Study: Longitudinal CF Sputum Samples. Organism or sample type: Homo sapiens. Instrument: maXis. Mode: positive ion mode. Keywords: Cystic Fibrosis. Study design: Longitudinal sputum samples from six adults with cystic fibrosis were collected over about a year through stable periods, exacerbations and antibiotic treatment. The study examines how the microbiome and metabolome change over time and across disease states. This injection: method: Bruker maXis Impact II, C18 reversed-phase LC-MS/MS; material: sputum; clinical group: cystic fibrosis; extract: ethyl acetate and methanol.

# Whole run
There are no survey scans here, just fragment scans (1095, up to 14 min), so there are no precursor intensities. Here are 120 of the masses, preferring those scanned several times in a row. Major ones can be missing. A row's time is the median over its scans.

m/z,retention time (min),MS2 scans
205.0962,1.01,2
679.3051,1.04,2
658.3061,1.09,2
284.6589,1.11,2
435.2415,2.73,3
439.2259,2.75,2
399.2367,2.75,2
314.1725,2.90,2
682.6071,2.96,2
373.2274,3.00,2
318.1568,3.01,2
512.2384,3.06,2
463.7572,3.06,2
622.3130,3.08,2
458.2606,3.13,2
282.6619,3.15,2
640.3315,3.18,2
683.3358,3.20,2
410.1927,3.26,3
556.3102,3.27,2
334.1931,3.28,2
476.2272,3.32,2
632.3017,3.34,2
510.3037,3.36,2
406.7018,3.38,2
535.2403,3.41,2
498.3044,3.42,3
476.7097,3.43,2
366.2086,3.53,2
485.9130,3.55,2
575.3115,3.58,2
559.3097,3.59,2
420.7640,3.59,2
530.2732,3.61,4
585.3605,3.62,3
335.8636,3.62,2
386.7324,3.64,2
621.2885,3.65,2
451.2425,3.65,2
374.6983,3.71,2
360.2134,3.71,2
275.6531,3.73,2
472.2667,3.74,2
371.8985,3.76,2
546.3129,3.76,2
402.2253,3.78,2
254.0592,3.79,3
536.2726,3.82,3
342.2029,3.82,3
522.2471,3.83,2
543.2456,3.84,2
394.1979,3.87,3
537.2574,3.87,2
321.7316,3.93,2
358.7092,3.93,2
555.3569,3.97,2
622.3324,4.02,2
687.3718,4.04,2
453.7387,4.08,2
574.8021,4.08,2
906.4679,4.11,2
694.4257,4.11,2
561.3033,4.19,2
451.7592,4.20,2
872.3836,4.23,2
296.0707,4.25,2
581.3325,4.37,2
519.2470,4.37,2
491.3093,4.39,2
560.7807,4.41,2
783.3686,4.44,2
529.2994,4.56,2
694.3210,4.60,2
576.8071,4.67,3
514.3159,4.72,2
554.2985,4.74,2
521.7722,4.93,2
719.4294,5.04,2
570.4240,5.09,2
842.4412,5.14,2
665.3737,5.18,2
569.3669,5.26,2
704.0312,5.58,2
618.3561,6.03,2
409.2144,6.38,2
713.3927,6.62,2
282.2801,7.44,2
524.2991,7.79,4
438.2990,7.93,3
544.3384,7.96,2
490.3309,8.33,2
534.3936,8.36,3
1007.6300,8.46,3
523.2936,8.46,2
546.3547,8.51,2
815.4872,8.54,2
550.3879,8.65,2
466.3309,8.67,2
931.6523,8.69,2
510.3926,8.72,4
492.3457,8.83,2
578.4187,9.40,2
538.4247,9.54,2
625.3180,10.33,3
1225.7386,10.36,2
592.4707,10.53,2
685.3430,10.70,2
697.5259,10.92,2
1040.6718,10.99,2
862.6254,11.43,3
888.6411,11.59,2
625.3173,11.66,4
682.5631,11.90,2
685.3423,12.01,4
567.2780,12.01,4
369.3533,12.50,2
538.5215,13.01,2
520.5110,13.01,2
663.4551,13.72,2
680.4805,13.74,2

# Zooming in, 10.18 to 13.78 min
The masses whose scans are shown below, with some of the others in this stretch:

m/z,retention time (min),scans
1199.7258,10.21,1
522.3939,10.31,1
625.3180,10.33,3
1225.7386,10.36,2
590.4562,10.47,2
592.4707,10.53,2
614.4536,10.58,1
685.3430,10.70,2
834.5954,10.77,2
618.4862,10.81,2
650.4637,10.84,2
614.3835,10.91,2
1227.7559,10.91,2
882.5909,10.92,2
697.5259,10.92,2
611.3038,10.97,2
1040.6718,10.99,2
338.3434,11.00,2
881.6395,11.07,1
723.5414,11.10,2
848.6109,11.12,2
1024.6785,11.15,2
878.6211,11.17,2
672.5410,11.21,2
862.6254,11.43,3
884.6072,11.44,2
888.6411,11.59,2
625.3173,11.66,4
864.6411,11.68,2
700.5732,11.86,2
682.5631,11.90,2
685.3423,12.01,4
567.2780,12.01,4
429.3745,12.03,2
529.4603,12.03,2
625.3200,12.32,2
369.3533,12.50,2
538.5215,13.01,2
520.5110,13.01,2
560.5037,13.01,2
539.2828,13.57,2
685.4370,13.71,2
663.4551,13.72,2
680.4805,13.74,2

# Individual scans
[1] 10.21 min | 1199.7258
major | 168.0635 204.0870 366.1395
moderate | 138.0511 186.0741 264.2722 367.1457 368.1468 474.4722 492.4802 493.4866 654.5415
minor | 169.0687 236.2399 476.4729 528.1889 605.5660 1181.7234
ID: Ion C58H107N2O23+, likely [M+H]+ of C58H106N2O23; structure open.
Ranked candidates for C58H106N2O23 [M+H]+:
GA1 d18:1/14:0, CCCCCCCCCCCCCC=CC(O)C(COC1OC(CO)C(OC2OC(CO)C(OC3OC(CO)C(O)C(OC4OC(CO)C(O)C(O)C4O)C3NC(C)=O)C(O)C2O)C(O)C1O)NC(=O)CCCCCCCCCCCCC: 0.20
Gb4Cer d18:1/14:0, CCCCCCCCCCCCCC=CC(O)C(COC1OC(CO)C(OC2OC(CO)C(OC3OC(CO)C(O)C(OC4OC(CO)C(O)C(O)C4NC(C)=O)C3O)C(O)C2O)C(O)C1O)NC(=O)CCCCCCCCCCCCC: 0.07
GA1 d20:1/12:0, CCCCCCCCCCCCCCCC=CC(O)C(COC1OC(CO)C(OC2OC(CO)C(OC3OC(CO)C(O)C(OC4OC(CO)C(O)C(O)C4O)C3NC(C)=O)C(O)C2O)C(O)C1O)NC(=O)CCCCCCCCCCC: 0.05
iGb4Cer d18:1/14:0, CCCCCCCCCCCCCC=CC(O)C(COC1OC(CO)C(OC2OC(CO)C(O)C(OC3OC(CO)C(O)C(OC4OC(CO)C(O)C(O)C4NC(C)=O)C3O)C2O)C(O)C1O)NC(=O)CCCCCCCCCCCCC: 0.05
none of these: 0.63

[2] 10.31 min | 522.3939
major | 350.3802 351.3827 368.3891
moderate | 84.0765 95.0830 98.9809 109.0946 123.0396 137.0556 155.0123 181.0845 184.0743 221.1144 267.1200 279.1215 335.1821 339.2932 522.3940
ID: Fragments: 368.3891 C24H50NO+, 181.0845 C10H13O3+. Tentative composition C27H57NO6P+.

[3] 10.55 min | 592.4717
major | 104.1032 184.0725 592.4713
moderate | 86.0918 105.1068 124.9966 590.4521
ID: [M+H]+ of LPC O-24:1, C32H66NO6P; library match, given at the level the spectrum supports. Double-bond position and branching are not determined.

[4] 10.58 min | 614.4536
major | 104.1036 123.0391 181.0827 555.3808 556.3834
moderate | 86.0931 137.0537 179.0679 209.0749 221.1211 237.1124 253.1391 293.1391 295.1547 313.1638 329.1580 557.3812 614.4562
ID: Appears at about the same time as scan 3, and the two masses fit one molecule, C32H66NO6P, as [M+H]+ there and [M+Na]+ here. That would make the ion C32H66NNaO6P+.

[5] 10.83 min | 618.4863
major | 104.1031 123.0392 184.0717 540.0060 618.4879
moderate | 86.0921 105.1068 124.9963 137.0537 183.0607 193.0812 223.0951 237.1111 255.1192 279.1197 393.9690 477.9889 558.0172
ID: Tentative composition C34H69NO6P+. Some main peaks are unassigned, so the spectrum may be mixed.

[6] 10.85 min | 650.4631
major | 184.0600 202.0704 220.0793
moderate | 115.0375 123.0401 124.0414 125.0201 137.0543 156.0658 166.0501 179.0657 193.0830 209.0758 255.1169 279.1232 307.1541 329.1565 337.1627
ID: Low-mass fragments fit 156.0658 C7H10NO3+.

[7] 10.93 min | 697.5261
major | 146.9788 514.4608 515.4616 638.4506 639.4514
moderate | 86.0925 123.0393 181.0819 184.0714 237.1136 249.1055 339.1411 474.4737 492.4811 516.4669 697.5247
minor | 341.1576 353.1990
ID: Assigned ions: 638.4506 C34H66NNaO6P+, 514.4608 C34H60NO2+. Ion C37H75N2NaO6P+, likely [M+Na]+ of C37H75N2O6P; structure open.

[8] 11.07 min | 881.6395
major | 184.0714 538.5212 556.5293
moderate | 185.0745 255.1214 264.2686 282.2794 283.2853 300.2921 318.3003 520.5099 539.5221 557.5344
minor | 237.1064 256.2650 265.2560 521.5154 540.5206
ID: Assigned ions: 556.5293 C34H70NO4+, 520.5099 C34H66NO2+, 318.3003 C18H40NO3+, 282.2794 C18H36NO+, 264.2686 C18H34N+, 255.1214 C13H19O5+. Tentative composition C49H90N2O9P+.

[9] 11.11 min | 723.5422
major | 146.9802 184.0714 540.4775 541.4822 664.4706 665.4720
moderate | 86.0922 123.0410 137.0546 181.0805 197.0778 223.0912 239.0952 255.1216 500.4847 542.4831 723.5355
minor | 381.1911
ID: Ion C39H77N2NaO6P+, likely [M+Na]+ of C39H77N2O6P; structure open.

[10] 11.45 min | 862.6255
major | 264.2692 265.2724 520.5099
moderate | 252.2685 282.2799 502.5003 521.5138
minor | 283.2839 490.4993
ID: Assigned product ions: 520.5099 C34H66NO2+, 252.2685 C17H34N+. C46H87NO13, seen as [M+H]+: Hex2Cer 18:1;O2/16:0. Double-bond positions are not determined.

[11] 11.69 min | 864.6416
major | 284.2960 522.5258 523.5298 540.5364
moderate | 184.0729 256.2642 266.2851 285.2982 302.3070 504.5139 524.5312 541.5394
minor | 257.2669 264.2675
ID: Tentative composition C46H90NO13+. This scan alone may not settle the call.

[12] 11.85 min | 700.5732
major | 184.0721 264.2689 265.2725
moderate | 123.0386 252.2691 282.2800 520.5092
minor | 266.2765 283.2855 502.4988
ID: Assigned ions: 520.5092 C34H66NO2+, 264.2689 C18H34N+, 252.2691 C17H34N+. Level 3: HexCer 18:1;O2/16:0 | C40H77NO8 | [M+H]+.

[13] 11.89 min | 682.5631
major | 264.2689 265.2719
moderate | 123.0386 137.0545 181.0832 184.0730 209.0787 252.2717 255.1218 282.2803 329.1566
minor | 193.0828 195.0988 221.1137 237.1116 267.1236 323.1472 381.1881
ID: Elutes with scan 12, and the two masses fit one molecule, C40H77NO8, as [M+H]+ there and [M+H-H2O]+ here. Fragments: 264.2689 C18H34N+, 255.1218 C13H19O5+. Tentatively the lipid HexCer 34:1;O2 (C40H77NO8, [M+H-H2O]+).

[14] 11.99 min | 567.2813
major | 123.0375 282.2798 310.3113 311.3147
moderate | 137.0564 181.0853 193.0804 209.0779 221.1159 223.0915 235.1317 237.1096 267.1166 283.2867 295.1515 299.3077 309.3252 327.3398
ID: Tentative composition C29H43O11+. This spectrum alone may not be enough to confirm it. Some main peaks are unassigned, so the spectrum may be mixed.

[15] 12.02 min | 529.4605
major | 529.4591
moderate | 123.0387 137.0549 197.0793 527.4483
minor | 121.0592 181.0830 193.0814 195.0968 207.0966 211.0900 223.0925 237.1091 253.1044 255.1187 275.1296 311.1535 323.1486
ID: Tentative composition C33H62NaO3+. Another ion of the same compound would help confirm this.

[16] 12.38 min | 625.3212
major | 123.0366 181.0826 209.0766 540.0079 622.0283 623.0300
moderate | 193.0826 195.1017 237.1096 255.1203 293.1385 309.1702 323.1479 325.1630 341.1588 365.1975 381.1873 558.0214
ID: Fragment formulas: 195.1017 C11H15O3+, 181.0826 C8H14NaO3+. Tentative composition C30H50NaO12+.

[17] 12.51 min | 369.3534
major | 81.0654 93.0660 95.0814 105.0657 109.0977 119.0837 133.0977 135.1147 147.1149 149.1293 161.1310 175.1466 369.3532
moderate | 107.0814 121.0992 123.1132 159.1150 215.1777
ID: Low-mass fragments fit 107.0814 C3H11N2O2+, 105.0657 C3H9N2O2+.

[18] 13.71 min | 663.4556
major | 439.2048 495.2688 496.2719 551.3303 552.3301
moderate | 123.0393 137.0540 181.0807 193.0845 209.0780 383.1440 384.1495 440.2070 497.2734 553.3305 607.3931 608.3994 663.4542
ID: Ion formula C42H64O4P+; adduct and structure open. This scan alone may not settle the call.

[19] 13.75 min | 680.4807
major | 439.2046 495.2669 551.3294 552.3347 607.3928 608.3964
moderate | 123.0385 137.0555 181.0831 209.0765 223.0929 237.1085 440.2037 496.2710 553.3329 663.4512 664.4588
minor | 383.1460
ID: Precursor loses NH3 to 663.4512. Peaks explained: 663.4512 C42H64O4P+, 551.3294 C34H48O4P+. Tentative composition C42H67NO4P+.

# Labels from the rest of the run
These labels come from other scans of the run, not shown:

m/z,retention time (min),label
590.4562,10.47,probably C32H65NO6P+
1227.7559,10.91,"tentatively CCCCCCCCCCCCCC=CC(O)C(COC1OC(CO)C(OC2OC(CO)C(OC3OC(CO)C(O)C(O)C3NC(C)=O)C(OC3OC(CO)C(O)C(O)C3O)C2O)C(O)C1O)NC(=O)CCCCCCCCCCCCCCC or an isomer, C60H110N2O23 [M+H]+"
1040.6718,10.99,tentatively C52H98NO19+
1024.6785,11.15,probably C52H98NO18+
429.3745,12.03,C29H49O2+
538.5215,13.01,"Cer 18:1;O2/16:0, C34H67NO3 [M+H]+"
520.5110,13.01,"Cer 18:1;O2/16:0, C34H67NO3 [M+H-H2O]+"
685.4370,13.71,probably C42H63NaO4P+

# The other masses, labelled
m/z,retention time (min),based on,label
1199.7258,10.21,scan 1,probably C58H106N2O23 [M+H]+
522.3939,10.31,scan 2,tentatively C27H57NO6P+
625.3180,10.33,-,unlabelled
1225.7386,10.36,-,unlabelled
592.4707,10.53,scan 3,"putatively LPC O-24:1, C32H66NO6P [M+H]+"
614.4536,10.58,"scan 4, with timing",probably [M+Na]+ of the molecule that gives 592.4707 (putatively LPC O-24:1)
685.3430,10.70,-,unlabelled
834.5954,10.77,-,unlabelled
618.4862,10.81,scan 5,tentatively C34H69NO6P+ (the spectrum may be mixed)
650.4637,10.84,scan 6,unlabelled
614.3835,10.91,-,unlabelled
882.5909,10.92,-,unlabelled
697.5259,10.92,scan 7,probably C37H75N2O6P [M+Na]+
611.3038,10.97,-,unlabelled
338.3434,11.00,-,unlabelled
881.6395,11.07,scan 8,tentatively C49H90N2O9P+
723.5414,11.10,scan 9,probably C39H77N2O6P [M+Na]+
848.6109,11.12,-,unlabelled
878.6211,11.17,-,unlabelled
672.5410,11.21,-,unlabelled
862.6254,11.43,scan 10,"putatively Hex2Cer 18:1;O2/16:0, C46H87NO13 [M+H]+"
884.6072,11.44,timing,probably [M+Na]+ of the molecule that gives 862.6254 (putatively Hex2Cer 18:1;O2/16:0)
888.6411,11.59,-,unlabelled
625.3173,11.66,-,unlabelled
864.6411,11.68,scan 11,tentatively C46H90NO13+
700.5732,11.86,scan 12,"HexCer 18:1;O2/16:0, C40H77NO8 [M+H]+"
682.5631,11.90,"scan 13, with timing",probably [M+H-H2O]+ of the molecule that gives 700.5732 (HexCer 18:1;O2/16:0)
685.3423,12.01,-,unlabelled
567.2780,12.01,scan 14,tentatively C29H43O11+ (the spectrum may be mixed)
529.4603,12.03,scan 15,tentatively C33H62NaO3+
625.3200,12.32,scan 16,tentatively C30H50NaO12+
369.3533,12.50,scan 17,unlabelled
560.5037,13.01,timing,probably [M+Na]+ of the molecule that gives 538.5215 (Cer 18:1;O2/16:0)
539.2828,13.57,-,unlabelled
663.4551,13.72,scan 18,probably C42H64O4P+
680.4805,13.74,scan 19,tentatively C42H67NO4P+

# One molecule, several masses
- At 10.53 min, 2 masses probably come from one molecule, putatively LPC O-24:1 (C32H66NO6P): 592.4707 [M+H]+ and 614.4536 [M+Na]+.
- At 11.43 min, 2 masses probably come from one molecule, putatively Hex2Cer 18:1;O2/16:0 (C46H87NO13): 862.6254 [M+H]+ and 884.6072 [M+Na]+.
- At 11.86 min, 2 masses probably come from one molecule, HexCer 18:1;O2/16:0 (C40H77NO8): 700.5732 [M+H]+ and 682.5631 [M+H-H2O]+.
- At 13.01 min, 2 masses probably come from one molecule, Cer 18:1;O2/16:0 (C34H67NO3): 538.5215 [M+H]+ and 560.5037 [M+Na]+.